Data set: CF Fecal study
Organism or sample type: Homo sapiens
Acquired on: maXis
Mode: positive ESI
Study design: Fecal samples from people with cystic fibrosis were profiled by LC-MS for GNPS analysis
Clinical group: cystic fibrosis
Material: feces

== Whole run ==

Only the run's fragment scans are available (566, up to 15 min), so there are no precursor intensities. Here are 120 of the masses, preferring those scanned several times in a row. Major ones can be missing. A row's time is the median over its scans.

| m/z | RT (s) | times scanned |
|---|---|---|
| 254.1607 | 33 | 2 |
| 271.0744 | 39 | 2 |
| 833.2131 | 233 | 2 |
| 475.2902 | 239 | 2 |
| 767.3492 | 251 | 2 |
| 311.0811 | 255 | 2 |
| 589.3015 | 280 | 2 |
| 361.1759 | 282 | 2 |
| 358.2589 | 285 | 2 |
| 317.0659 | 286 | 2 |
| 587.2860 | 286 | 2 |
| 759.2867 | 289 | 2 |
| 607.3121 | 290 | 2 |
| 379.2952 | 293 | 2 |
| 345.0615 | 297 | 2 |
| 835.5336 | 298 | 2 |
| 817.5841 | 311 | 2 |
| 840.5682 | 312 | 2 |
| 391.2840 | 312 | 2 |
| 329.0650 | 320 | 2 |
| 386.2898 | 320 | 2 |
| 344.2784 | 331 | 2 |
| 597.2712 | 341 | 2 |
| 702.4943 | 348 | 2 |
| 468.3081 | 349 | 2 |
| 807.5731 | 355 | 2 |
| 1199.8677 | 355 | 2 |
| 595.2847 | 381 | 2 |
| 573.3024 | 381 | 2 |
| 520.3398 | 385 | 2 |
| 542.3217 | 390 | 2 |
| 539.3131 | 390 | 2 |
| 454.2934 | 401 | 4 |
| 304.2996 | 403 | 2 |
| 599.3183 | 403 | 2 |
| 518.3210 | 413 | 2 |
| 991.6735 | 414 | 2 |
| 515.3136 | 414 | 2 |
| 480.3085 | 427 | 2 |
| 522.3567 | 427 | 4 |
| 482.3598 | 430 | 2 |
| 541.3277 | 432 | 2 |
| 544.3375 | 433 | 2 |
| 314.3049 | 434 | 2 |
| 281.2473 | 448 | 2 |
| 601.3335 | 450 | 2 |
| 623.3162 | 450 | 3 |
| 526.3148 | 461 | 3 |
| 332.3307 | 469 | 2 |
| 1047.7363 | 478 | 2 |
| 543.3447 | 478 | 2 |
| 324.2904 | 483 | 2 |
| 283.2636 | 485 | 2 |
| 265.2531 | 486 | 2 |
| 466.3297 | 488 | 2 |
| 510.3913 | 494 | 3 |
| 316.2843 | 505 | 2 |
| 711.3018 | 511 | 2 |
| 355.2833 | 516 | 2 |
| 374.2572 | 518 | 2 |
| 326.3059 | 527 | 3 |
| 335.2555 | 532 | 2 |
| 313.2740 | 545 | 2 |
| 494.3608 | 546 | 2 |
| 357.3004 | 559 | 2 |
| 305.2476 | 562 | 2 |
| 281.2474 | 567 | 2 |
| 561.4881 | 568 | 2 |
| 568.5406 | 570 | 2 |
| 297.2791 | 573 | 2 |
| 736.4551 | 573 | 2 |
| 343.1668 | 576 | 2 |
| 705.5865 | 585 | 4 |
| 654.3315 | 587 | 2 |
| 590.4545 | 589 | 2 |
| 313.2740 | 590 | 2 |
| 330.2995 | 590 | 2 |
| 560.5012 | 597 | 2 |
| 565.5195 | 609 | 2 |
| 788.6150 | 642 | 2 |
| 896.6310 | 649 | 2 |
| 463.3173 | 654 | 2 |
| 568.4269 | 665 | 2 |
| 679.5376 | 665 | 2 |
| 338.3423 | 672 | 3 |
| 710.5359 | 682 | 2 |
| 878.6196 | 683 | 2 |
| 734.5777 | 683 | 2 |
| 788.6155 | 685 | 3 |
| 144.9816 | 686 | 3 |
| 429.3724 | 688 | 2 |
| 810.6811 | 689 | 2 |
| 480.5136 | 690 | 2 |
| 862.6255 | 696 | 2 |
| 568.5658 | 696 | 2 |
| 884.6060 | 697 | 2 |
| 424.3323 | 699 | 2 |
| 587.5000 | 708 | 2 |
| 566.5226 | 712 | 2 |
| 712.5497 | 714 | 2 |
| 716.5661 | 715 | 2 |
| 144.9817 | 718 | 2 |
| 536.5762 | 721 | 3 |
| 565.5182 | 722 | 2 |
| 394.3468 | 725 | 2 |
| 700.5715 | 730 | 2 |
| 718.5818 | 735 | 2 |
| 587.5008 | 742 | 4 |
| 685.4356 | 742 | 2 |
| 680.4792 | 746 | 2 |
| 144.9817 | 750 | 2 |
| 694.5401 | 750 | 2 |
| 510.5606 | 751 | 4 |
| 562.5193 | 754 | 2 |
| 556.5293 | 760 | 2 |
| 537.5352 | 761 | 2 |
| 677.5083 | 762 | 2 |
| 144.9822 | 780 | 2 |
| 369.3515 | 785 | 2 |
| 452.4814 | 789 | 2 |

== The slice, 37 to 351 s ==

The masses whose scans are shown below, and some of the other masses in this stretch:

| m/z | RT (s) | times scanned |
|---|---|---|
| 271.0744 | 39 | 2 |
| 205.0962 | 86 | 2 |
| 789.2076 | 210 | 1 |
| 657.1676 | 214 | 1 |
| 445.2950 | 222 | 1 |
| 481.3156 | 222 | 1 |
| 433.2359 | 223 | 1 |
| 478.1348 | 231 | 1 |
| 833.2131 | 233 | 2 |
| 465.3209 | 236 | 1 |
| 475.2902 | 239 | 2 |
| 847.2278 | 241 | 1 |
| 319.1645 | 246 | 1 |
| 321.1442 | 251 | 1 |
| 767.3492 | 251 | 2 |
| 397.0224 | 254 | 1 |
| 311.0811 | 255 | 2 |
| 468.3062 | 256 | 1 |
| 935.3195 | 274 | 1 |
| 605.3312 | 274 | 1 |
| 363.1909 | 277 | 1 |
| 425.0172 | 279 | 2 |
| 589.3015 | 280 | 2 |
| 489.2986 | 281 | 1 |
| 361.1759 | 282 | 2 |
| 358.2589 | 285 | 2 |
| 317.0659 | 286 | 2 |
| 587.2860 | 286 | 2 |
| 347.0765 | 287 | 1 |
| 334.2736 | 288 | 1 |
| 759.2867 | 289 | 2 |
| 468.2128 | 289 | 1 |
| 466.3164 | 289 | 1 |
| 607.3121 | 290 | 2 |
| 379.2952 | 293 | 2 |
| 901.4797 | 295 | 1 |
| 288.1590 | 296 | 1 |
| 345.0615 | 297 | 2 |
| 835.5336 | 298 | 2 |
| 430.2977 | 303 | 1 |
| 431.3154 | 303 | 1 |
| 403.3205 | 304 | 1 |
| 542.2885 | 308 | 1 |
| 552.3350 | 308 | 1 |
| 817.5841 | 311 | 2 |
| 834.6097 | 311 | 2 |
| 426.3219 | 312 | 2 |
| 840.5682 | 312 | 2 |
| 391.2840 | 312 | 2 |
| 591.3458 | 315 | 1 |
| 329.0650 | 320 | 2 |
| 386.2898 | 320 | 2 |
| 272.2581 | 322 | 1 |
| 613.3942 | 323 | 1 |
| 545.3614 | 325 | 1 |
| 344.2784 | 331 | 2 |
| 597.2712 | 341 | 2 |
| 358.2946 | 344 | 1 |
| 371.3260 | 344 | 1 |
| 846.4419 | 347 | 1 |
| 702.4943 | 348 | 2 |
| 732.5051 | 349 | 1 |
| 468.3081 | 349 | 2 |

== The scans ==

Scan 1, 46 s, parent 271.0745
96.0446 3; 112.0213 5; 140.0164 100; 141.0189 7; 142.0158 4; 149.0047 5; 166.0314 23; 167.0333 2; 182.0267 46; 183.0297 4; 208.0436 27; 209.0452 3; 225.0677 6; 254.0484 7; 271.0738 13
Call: Likely 3-(Cystein-S-yl)paracetamol, CC(=O)Nc1ccc(O)c(SCC(N)C(=O)O)c1 (C11H14N2O4S, [M+H]+). Likely class: Carboxylic acids and derivatives.
Structure candidates for C11H14N2O4S [M+H]+, most likely first:
  3-(Cystein-S-yl)paracetamol, CC(=O)Nc1ccc(O)c(SCC(N)C(=O)O)c1: 74%
  CC(=O)Nc1ccc(O)cc1SCC(N)C(=O)O: 4%
  not listed: 22%
Annotated peaks:
  271.0738: C11H15N2O4S+ precursor
  254.0484: C11H12NO4S+ loss of NH3
  225.0677: C10H13N2O2S+ loss of CH2O2
  208.0436: C10H10NO2S+ loss of CH5NO2
  182.0267: C8H8NO2S+ (piece *Sc1cc(NC(C)=O)ccc1O)
  166.0314: C8H8NOS+
  149.0047: C8H5OS+
  140.0164: C6H6NOS+
  112.0213: C5H6NS+

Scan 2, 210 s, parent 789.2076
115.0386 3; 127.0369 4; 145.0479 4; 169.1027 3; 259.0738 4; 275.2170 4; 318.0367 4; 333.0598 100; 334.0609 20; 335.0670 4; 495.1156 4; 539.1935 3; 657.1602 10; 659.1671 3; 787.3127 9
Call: C33H41O22+; most likely C33H40O22 as [M+H]+. No structure assigned.
Structure candidates for C33H40O22 [M+H]+, most likely first:
  COc1c(O)cc2oc(-c3ccc(O)c(O)c3)c(OC3OC(COC4OC(CO)C(O)C(O)C4O)C(O)C(O)C3OC3OCC(O)(CO)C3O)c(=O)c2c1O: 11%
  not listed: 89%
Annotated peaks:
  333.0598: C16H13O8+

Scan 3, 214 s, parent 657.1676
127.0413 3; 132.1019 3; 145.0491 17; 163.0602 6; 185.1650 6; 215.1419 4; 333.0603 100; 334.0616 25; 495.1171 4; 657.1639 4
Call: [M+H]+ of C28H32O18; a weak lead is COc1c(OC2OC(CO)C(O)C(O)C2O)cc2oc(-c3ccc(O)c(O)c3)c(OC3OC(CO)C(O)C(O)C3O)c(=O)c2c1O or something close to it. Likely class: Flavonoids.
Annotated peaks:
  657.1639: C28H33O18+ precursor
  333.0603: C16H13O8+
  215.1419: C15H19O+
  163.0602: C6H11O5+
  145.0491: C6H9O4+

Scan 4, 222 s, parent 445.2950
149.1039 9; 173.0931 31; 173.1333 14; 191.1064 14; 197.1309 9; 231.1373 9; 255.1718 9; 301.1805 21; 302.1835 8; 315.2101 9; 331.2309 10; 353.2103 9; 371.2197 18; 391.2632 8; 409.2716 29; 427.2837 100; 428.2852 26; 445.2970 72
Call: Ion formula C27H41O5+; adduct and structure open.
Annotated peaks:
  445.2970: C27H41O5+ precursor
  427.2837: C27H39O4+ loss of H2O
  409.2716: C27H37O3+ loss of 2 H2O
  391.2632: C27H35O2+ loss of 3 H2O
  371.2197: C23H31O4+ loss of C4H10O
  315.2101: C24H27+
  301.1805: C19H25O3+
  231.1373: C15H19O2+
  197.1309: C15H17+
  191.1064: C12H15O2+
  173.1333: C13H17+

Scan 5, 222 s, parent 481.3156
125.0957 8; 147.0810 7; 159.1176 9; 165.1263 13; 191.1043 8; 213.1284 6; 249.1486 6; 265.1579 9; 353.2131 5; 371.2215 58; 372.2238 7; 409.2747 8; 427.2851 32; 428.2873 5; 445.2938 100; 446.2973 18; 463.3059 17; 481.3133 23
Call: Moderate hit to Ecdysterone, CC(C)(O)CCC(O)C(C)(O)C1CCC2(O)C3=CC(=O)C4CC(O)C(O)CC4(C)C3CCC12C; C27H44O7 as [M+H]+. The formula is firmer than the structure. Could also be CC(C)(O)CCC(O)C(C)(O)C1CCC2(O)C3=C(CCC12C)C1(C)CC(O)C(O)CC1C(=O)C3.
Annotated peaks:
  481.3133: C27H45O7+ precursor
  463.3059: C27H43O6+ loss of H2O
  445.2938: C27H41O5+ loss of 2 H2O
  427.2851: C27H39O4+ loss of 3 H2O
  409.2747: C27H37O3+
  249.1486: C15H21O3+
  165.1263: C11H17O+
  125.0957: C8H13O+

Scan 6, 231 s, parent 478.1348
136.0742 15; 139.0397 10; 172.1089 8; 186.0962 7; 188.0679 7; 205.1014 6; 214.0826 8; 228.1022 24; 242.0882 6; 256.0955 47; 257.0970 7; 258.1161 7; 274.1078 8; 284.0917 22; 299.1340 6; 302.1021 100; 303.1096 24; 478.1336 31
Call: Ion formula C22H24NO11+; adduct and structure open.
Annotated peaks:
  478.1336: C22H24NO11+ precursor
  303.1096: C16H17NO5+•
  302.1021: C16H16NO5+
  284.0917: C16H14NO4+
  274.1078: C15H16NO4+
  256.0955: C15H14NO3+
  242.0882: C7H16NO8+
  228.1022: C14H14NO2+
  205.1014: C16H13+
  139.0397: C7H7O3+

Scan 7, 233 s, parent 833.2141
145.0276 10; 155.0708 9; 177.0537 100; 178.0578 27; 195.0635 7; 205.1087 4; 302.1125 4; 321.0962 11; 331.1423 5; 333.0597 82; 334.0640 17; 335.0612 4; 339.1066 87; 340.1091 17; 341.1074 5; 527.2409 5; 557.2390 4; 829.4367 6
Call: [M+H]+ of C38H40O21; a weak lead is COc1cc(C=CC(=O)OC2C(OCC3OC(Oc4c(-c5ccc(O)c(O)c5)oc5cc(O)c(OC)c(O)c5c4=O)C(O)C(O)C3O)OC(CO)C(O)C2O)ccc1O or something close to it. Likely class: Flavonoids.
Structure candidates for C38H40O21 [M+H]+, most likely first:
  COc1cc(C=CC(=O)OC2C(OCC3OC(Oc4c(-c5ccc(O)c(O)c5)oc5cc(O)c(OC)c(O)c5c4=O)C(O)C(O)C3O)OC(CO)C(O)C2O)ccc1O: 15%
  COc1cc(C=CC(=O)OC2C(OC3C(Oc4c(-c5ccc(O)c(O)c5)oc5cc(O)c(OC)c(O)c5c4=O)OC(CO)C(O)C3O)OC(CO)C(O)C2O)ccc1O (in silico): 4%
  not listed: 81%
Annotated peaks:
  557.2390: C30H37O10+
  527.2409: C33H35O6+
  341.1074: C12H21O11+
  339.1066: C16H19O8+
  335.0612: C12H15O11+
  333.0597: C16H13O8+
  321.0962: C16H17O7+
  195.0635: C10H11O4+
  177.0537: C10H9O3+
  155.0708: C8H11O3+
  145.0276: C9H5O2+

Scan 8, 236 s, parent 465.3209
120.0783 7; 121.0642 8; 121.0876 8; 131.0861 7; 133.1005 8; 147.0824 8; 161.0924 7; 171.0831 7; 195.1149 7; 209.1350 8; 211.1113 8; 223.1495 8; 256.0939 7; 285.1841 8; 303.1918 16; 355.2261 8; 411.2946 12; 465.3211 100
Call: Best ion formula, uncertain: C27H45O6+. A better scan would help confirm this.

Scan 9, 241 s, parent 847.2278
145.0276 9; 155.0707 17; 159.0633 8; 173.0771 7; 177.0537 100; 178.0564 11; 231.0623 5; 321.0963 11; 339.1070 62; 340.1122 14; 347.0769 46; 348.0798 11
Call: Ion formula C39H43O21+; adduct and structure open. Likely class: Flavonoids.
Annotated peaks:
  347.0769: C17H15O8+
  339.1070: C16H19O8+
  321.0963: C16H17O7+
  177.0537: C10H9O3+
  155.0707: C8H11O3+
  145.0276: C9H5O2+

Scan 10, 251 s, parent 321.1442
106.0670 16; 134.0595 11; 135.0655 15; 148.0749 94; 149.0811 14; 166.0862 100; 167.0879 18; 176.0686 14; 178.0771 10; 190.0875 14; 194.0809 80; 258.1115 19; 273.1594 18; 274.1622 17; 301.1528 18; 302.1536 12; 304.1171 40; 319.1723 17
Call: Ion formula C16H21N2O5+; adduct and structure open.
Annotated peaks:
  304.1171: C16H18NO5+ loss of NH3
  258.1115: C15H16NO3+ loss of CH5NO2
  194.0809: C10H12NO3+
  166.0862: C9H12NO2+
  148.0749: C9H10NO+
  135.0655: C5H11O4+
  134.0595: C8H8NO+

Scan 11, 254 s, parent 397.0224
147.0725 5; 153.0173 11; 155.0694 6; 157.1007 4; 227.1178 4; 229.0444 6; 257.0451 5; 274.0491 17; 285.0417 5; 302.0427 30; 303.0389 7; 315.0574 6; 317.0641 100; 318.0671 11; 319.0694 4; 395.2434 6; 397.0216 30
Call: C16H13O10S+; most likely C16H12O10S as [M+H]+. No structure assigned. Likely class: Flavonoids.
Annotated peaks:
  397.0216: C16H13O10S+ precursor
  317.0641: C16H13O7+ loss of SO3
  302.0427: C15H10O7+•
  257.0451: C14H9O5+
  153.0173: C7H5O4+

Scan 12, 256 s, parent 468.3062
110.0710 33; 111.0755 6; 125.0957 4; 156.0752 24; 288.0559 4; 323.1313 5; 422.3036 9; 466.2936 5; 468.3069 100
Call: C24H42N3O6+; most likely C24H41N3O6 as [M+H]+. No structure assigned. Likely class: Carboxylic acids and derivatives.
Annotated peaks:
  468.3069: C24H42N3O6+ precursor
  422.3036: C23H40N3O4+ loss of CH2O2
  125.0957: C8H13O+
  110.0710: C5H8N3+

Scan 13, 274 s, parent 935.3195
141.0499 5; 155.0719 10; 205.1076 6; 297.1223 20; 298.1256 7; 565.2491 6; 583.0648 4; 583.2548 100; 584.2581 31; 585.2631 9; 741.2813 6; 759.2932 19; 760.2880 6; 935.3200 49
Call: Best ion formula, uncertain: C45H51N4O18+.

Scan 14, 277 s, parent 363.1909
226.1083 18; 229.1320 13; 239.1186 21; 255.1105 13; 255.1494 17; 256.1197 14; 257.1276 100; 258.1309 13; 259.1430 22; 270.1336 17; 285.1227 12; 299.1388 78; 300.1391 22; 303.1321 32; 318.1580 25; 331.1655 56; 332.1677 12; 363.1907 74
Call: Best ion formula, uncertain: C19H27N2O5+.
Annotated peaks:
  363.1907: C19H27N2O5+ precursor
  331.1655: C18H23N2O4+ loss of CH4O
  318.1580: C17H22N2O4+•
  303.1321: C16H19N2O4+ loss of C3H8O
  299.1388: C17H19N2O3+
  285.1227: C16H17N2O3+
  270.1336: C13H20NO5+ loss of C6H7N
  259.1430: C15H19N2O2+
  257.1276: C15H17N2O2+
  256.1197: C15H16N2O2+•
  255.1494: C16H19N2O+
  255.1105: C12H17NO5+•
  229.1320: C14H17N2O+
  226.1083: C11H16NO4+

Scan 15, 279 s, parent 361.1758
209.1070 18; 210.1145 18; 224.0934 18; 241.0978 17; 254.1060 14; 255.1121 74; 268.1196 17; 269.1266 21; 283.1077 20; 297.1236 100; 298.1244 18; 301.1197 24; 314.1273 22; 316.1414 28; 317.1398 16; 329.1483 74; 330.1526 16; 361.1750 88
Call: C19H25N2O5+; most likely C19H24N2O5 as [M+H]+. No structure assigned.
Annotated peaks:
  361.1750: C19H25N2O5+ precursor
  329.1483: C18H21N2O4+ loss of CH4O
  317.1398: C18H21O5+ loss of CH4N2
  316.1414: C17H20N2O4+•
  314.1273: C17H18N2O4+•
  301.1197: C16H17N2O4+ loss of C3H8O
  297.1236: C17H17N2O3+
  283.1077: C16H15N2O3+
  269.1266: C16H17N2O2+ loss of C3H8O3
  255.1121: C15H15N2O2+
  254.1060: C15H14N2O2+•
  241.0978: C14H13N2O2+
  224.0934: C14H12N2O+•
  210.1145: C14H14N2+•
  209.1070: C14H13N2+

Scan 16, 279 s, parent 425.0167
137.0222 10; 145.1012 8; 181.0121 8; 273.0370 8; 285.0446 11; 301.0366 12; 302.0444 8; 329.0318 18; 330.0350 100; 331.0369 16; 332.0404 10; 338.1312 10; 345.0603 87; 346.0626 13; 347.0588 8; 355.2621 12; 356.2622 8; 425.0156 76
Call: C17H13O11S+; most likely C17H12O11S as [M+H]+. No structure assigned.
Structure candidates for C17H12O11S [M+H]+, most likely first:
  COc1cc2c(=O)oc3c(OC)c(OS(=O)(=O)O)cc4c(=O)oc(c1OC)c2c34: 11%
  COc1c(-c2ccc(O)c(OS(=O)(=O)O)c2)oc2cc3c(c(O)c2c1=O)OCO3 (in silico): 8%
  COc1c(-c2ccc(OS(=O)(=O)O)c(O)c2)oc2cc3c(c(O)c2c1=O)OCO3 (in silico): 5%
  not listed: 76%
Annotated peaks:
  425.0156: C17H13O11S+ precursor
  345.0603: C17H13O8+ loss of SO3
  330.0350: C16H10O8+•
  273.0370: C14H9O6+
  181.0121: C8H5O5+
  137.0222: C7H5O3+

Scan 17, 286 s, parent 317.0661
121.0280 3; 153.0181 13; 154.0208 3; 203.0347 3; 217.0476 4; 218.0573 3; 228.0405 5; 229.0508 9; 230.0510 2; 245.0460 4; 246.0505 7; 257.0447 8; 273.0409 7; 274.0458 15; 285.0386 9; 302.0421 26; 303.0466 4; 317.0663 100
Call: Ion formula C16H13O7+; adduct and structure open.
Annotated peaks:
  317.0663: C16H13O7+ precursor
  302.0421: C15H10O7+•
  285.0386: C15H9O6+ loss of CH4O
  274.0458: C14H10O6+•
  273.0409: C14H9O6+ loss of C2H4O
  257.0447: C14H9O5+ loss of C2H4O2
  246.0505: C13H10O5+•
  229.0508: C13H9O4+ loss of C3H4O3
  228.0405: C13H8O4+•
  218.0573: C12H10O4+•
  217.0476: C12H9O4+
  203.0347: C11H7O4+
  153.0181: C7H5O4+
  121.0280: C7H5O2+

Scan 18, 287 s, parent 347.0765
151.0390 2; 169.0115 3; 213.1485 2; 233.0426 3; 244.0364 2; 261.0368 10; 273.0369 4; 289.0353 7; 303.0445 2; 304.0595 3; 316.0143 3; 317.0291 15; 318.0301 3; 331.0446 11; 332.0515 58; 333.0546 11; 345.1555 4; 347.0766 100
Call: Likely Limocitrin, COc1cc(-c2oc3c(OC)c(O)cc(O)c3c(=O)c2O)ccc1O or a close isomer (C17H14O8, [M+H]+). Likely class: Flavonoids.
Structure candidates for C17H14O8 [M+H]+, most likely first:
  Limocitrin, COc1cc(-c2oc3c(OC)c(O)cc(O)c3c(=O)c2O)ccc1O: 36%
  Gossypetin 8,4'-dimethyl ether, COc1ccc(-c2oc3c(OC)c(O)cc(O)c3c(=O)c2O)cc1O: 4%
  not listed: 60%
Annotated peaks:
  347.0766: C17H15O8+ precursor
  332.0515: C16H12O8+•
  331.0446: C16H11O8+ loss of CH4
  317.0291: C15H9O8+ loss of C2H6
  289.0353: C14H9O7+ loss of C3H6O
  233.0426: C12H9O5+
  151.0390: C8H7O3+

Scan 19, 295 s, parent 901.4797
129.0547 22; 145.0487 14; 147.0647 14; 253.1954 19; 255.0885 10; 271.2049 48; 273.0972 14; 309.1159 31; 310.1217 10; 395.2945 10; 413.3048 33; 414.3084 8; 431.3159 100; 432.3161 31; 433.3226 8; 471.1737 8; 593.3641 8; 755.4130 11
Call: [M+H]+ of C45H72O18; a weak lead is CC1OC(OC2C(OC3CCC4(C)C(=CCC5C4CCC4(C)C5CC5OC6(CCC(CO)CO6)C(C)C54)C3)OC(CO)C(O)C2OC2OC(CO)C(O)C(O)C2O)C(O)C(O)C1O or something close to it. Likely class: Steroids and steroid derivatives.
Annotated peaks:
  593.3641: C33H53O9+
  431.3159: C27H43O4+
  413.3048: C27H41O3+
  395.2945: C27H39O2+
  309.1159: C12H21O9+
  273.0972: C12H17O7+
  271.2049: C19H27O+
  253.1954: C19H25+
  147.0647: C6H11O4+
  145.0487: C6H9O4+
  129.0547: C6H9O3+

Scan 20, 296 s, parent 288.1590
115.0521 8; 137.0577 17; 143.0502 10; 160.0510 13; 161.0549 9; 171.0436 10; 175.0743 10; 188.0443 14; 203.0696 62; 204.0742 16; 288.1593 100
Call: Ion formula C17H22NO3+; adduct and structure open. Likely class: Phenols.
Annotated peaks:
  288.1593: C17H22NO3+ precursor
  203.0696: C12H11O3+ loss of C5H11N
  175.0743: C11H11O2+
  171.0436: C11H7O2+
  160.0510: C10H8O2+•
  143.0502: C10H7O+

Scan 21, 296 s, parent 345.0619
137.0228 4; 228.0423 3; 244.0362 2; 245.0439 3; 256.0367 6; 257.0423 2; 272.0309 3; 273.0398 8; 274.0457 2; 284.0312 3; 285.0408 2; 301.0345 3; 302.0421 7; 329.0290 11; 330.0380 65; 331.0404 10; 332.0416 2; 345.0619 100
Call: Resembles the [M+H]+ spectrum of Azaleatin (COc1cc(O)cc2oc(-c3ccc(O)c(O)c3)c(O)c(=O)c12, m/z 317.0656); the precursor differs by +CO. (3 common, 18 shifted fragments) That gives C17H12O8 ([M+H]+). The scaffold is a hypothesis.
Annotated peaks:
  345.0619: C17H13O8+ precursor
  330.0380: C16H10O8+•
  329.0290: C16H9O8+ loss of CH4
  302.0421: C15H10O7+•
  301.0345: C15H9O7+ loss of C2H4O
  285.0408: C15H9O6+ loss of C2H4O2
  273.0398: C14H9O6+ loss of C3H4O2
  245.0439: C13H9O5+
  137.0228: C7H5O3+

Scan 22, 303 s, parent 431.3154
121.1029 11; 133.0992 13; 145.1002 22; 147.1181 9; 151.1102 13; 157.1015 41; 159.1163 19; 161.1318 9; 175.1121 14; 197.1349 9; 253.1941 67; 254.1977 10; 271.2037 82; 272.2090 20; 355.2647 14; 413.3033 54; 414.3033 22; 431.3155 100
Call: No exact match. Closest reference: diosgenin, CC1CCC2(OC1)OC1CC3C4CC=C5CC(O)CCC5(C)C4CCC3(C)C1C2C ([M+H]+ 415.3207), shifted by +15.9949 (+O). (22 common, 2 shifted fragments) Formula C27H42O4, [M+H]+. The scaffold is a hypothesis.
Annotated peaks:
  431.3155: C27H43O4+ precursor
  271.2037: C19H27O+
  253.1941: C19H25+
  175.1121: C12H15O+
  159.1163: C12H15+
  157.1015: C12H13+
  145.1002: C11H13+

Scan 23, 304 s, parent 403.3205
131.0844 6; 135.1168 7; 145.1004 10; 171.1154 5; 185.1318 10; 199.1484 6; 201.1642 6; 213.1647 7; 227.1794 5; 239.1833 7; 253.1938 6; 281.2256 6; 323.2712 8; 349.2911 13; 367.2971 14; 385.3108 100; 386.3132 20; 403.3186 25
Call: Ion formula C26H43O3+; adduct and structure open. Likely class: Steroids and steroid derivatives.
Annotated peaks:
  403.3186: C26H43O3+ precursor
  385.3108: C26H41O2+ loss of H2O
  367.2971: C26H39O+ loss of 2 H2O
  349.2911: C26H37+ loss of 3 H2O
  323.2712: C24H35+
  227.1794: C17H23+
  213.1647: C16H21+
  201.1642: C15H21+
  199.1484: C15H19+
  185.1318: C14H17+
  171.1154: C13H15+
  145.1004: C11H13+
  135.1168: C10H15+
  131.0844: C10H11+

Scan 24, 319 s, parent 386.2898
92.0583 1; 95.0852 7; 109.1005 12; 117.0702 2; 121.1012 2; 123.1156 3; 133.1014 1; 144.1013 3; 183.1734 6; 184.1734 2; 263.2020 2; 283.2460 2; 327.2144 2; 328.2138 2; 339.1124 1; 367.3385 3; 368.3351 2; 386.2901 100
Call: Ion formula C21H40NO5+; adduct and structure open.
Annotated peaks:
  386.2901: C21H40NO5+ precursor
  328.2138: C17H30NO5+ loss of C4H10
  327.2144: C18H31O5+ loss of C3H9N
  183.1734: C12H23O+
  144.1013: C7H14NO2+
  133.1014: C10H13+
  123.1156: C9H15+
  121.1012: C9H13+
  117.0702: C9H9+
  109.1005: C8H13+
  95.0852: C7H11+

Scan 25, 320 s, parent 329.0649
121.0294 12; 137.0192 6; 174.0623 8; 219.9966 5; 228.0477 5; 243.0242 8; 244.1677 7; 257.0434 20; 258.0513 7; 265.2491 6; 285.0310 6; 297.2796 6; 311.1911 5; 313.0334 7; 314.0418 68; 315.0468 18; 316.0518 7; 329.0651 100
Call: Ion formula C17H13O7+; adduct and structure open.
Annotated peaks:
  329.0651: C17H13O7+ precursor
  314.0418: C16H10O7+•
  313.0334: C16H9O7+ loss of CH4
  258.0513: C14H10O5+•
  257.0434: C14H9O5+ loss of C3H4O2
  121.0294: C7H5O2+

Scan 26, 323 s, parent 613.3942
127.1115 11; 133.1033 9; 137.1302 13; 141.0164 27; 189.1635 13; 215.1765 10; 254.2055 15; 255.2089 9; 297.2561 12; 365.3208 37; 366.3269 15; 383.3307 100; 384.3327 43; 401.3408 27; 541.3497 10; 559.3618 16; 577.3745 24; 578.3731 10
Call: [M+H]+ of C33H56O10; a weak lead is cholestane-3,7,12,25-tetrol-3-glucuronide, CC(CCCC(C)(C)O)C1CCC2C3C(O)CC4CC(OC5OC(C(=O)O)C(O)C(O)C5O)CCC4(C)C3CC(O)C12C or something close to it. Likely class: Steroids and steroid derivatives.
Structure candidates for C33H56O10 [M+H]+, most likely first:
  cholestane-3,7,12,25-tetrol-3-glucuronide, CC(CCCC(C)(C)O)C1CCC2C3C(O)CC4CC(OC5OC(C(=O)O)C(O)C(O)C5O)CCC4(C)C3CC(O)C12C: 20%
  not listed: 80%
Annotated peaks:
  577.3745: C33H53O8+ loss of 2 H2O
  559.3618: C33H51O7+ loss of 3 H2O
  541.3497: C33H49O6+
  401.3408: C27H45O2+
  383.3307: C27H43O+
  297.2561: C22H33+
  255.2089: C19H27+
  189.1635: C14H21+
  127.1115: C8H15O+

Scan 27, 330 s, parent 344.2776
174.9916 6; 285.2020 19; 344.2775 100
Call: Ion formula C19H38NO4+; adduct and structure open. A better scan would help confirm this.

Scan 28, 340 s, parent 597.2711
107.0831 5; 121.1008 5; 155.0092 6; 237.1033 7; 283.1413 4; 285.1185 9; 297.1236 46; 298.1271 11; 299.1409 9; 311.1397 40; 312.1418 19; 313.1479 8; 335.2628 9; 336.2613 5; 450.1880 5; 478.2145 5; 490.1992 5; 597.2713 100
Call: C34H37N4O6+; most likely C34H36N4O6 as [M+H]+. No structure assigned. A better scan would help confirm this.
Annotated peaks:
  597.2713: C34H37N4O6+ precursor
  311.1397: C18H19N2O3+
  297.1236: C17H17N2O3+
  285.1185: C11H17N4O5+
  237.1033: C15H13N2O+
  155.0092: C5H3N2O4+
  121.1008: C9H13+

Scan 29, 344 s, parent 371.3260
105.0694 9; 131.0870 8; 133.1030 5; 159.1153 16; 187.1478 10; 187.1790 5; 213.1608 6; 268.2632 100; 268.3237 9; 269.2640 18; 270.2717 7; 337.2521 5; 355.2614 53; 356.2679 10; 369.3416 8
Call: Ion formula C21H43N2O3+; adduct and structure open.
Annotated peaks:
  268.2632: C17H34NO+
  213.1608: C11H21N2O2+
  187.1790: C10H23N2O+
  187.1478: C14H19+
  105.0694: C8H9+

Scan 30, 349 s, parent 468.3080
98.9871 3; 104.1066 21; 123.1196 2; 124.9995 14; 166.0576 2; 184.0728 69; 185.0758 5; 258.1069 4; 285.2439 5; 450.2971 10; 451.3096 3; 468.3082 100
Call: [M+H]+ of LPC 14:0, C22H46NO7P (rule-based lipid annotation).
Annotated peaks:
  468.3082: C22H47NO7P+ precursor
  450.2971: C22H45NO6P+ loss of H2O
  285.2439: C17H33O3+
  184.0728: C5H15NO4P+
  124.9995: C2H6O4P+
  104.1066: C5H14NO+

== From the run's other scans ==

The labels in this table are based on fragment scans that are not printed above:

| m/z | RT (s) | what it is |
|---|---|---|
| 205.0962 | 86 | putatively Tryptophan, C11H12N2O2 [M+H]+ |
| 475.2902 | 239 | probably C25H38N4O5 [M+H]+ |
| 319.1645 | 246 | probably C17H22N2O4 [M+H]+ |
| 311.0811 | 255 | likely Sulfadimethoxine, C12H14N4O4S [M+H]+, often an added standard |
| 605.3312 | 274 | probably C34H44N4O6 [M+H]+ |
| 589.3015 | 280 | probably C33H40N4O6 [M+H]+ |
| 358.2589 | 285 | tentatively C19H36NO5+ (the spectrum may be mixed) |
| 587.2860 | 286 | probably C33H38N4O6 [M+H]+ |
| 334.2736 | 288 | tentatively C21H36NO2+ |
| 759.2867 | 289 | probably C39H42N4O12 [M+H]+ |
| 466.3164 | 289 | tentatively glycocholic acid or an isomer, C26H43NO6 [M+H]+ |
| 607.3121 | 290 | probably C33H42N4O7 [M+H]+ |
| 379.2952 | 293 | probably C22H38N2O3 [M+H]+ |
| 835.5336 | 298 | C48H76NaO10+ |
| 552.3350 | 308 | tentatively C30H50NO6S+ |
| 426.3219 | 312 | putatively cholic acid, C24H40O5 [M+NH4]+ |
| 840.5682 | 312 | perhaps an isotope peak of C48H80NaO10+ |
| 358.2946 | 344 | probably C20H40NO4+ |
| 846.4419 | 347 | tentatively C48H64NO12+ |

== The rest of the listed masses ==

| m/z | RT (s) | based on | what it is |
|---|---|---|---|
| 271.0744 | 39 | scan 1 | likely 3-(Cystein-S-yl)paracetamol, C11H14N2O4S [M+H]+ |
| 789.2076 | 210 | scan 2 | probably C33H40O22 [M+H]+ |
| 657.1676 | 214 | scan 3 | tentatively COc1c(OC2OC(CO)C(O)C(O)C2O)cc2oc(-c3ccc(O)c(O)c3)c(OC3OC(CO)C(O)C(O)C3O)c(=O)c2c1O or an isomer, C28H32O18 [M+H]+ |
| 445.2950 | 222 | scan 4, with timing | probably [M+H-2H2O]+ of the molecule that gives 481.3156 (tentatively Ecdysterone or an isomer) |
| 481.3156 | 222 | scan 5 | tentatively Ecdysterone or an isomer, C27H44O7 [M+H]+ |
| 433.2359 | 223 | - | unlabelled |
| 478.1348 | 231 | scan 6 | C22H24NO11+ |
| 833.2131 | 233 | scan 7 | tentatively COc1cc(C=CC(=O)OC2C(OCC3OC(Oc4c(-c5ccc(O)c(O)c5)oc5cc(O)c(OC)c(O)c5c4=O)C(O)C(O)C3O)OC(CO)C(O)C2O)ccc1O or an isomer, C38H40O21 [M+H]+ |
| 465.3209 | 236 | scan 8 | tentatively C27H45O6+ |
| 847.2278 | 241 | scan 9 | C39H43O21+ |
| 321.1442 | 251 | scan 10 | C16H21N2O5+ |
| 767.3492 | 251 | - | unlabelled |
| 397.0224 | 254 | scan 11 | probably C16H12O10S [M+H]+ |
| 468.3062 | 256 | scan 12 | probably C24H41N3O6 [M+H]+ |
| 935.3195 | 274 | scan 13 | tentatively C45H51N4O18+ |
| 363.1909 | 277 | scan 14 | tentatively C19H27N2O5+ |
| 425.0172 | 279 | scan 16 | probably C17H12O11S [M+H]+ |
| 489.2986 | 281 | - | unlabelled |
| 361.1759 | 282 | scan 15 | probably C19H24N2O5 [M+H]+ |
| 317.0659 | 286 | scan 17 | C16H13O7+ |
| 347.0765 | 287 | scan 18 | likely Limocitrin or an isomer, C17H14O8 [M+H]+ |
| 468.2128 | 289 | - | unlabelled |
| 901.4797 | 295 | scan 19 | tentatively CC1OC(OC2C(OC3CCC4(C)C(=CCC5C4CCC4(C)C5CC5OC6(CCC(CO)CO6)C(C)C54)C3)OC(CO)C(O)C2OC2OC(CO)C(O)C(O)C2O)C(O)C(O)C1O or an isomer, C45H72O18 [M+H]+ |
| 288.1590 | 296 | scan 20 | C17H22NO3+ |
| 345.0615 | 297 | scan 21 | probably C17H12O8 [M+H]+ |
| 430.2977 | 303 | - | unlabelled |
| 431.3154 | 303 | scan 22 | probably C27H42O4 [M+H]+ |
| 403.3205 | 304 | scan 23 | C26H43O3+ |
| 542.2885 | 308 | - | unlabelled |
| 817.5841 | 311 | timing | probably [2M+H]+ of the molecule that gives 426.3219 (putatively cholic acid) |
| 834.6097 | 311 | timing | probably [2M+NH4]+ of the molecule that gives 426.3219 (putatively cholic acid) |
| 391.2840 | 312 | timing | probably [M+H-H2O]+ of the molecule that gives 426.3219 (putatively cholic acid) |
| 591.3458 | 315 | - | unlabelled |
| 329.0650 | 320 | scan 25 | C17H13O7+ |
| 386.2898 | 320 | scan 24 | C21H40NO5+ |
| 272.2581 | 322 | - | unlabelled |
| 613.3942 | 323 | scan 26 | tentatively cholestane-3,7,12,25-tetrol-3-glucuronide or an isomer, C33H56O10 [M+H]+ |
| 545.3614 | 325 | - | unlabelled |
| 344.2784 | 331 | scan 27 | probably C19H38NO4+ |
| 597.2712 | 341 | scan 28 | probably C34H36N4O6 [M+H]+ |
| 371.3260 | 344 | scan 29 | C21H43N2O3+ |
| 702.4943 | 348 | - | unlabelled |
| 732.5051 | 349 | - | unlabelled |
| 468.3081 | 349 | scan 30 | LPC 14:0, C22H46NO7P [M+H]+ |

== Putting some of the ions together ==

- At 222 s, 2 masses probably come from one molecule, tentatively Ecdysterone or an isomer (C27H44O7): 481.3156 [M+H]+ and 445.2950 [M+H-2H2O]+.
- At 312 s, 4 masses probably come from one molecule, putatively cholic acid (C24H40O5): 426.3219 [M+NH4]+, 391.2840 [M+H-H2O]+, 817.5841 [2M+H]+ and 834.6097 [2M+NH4]+.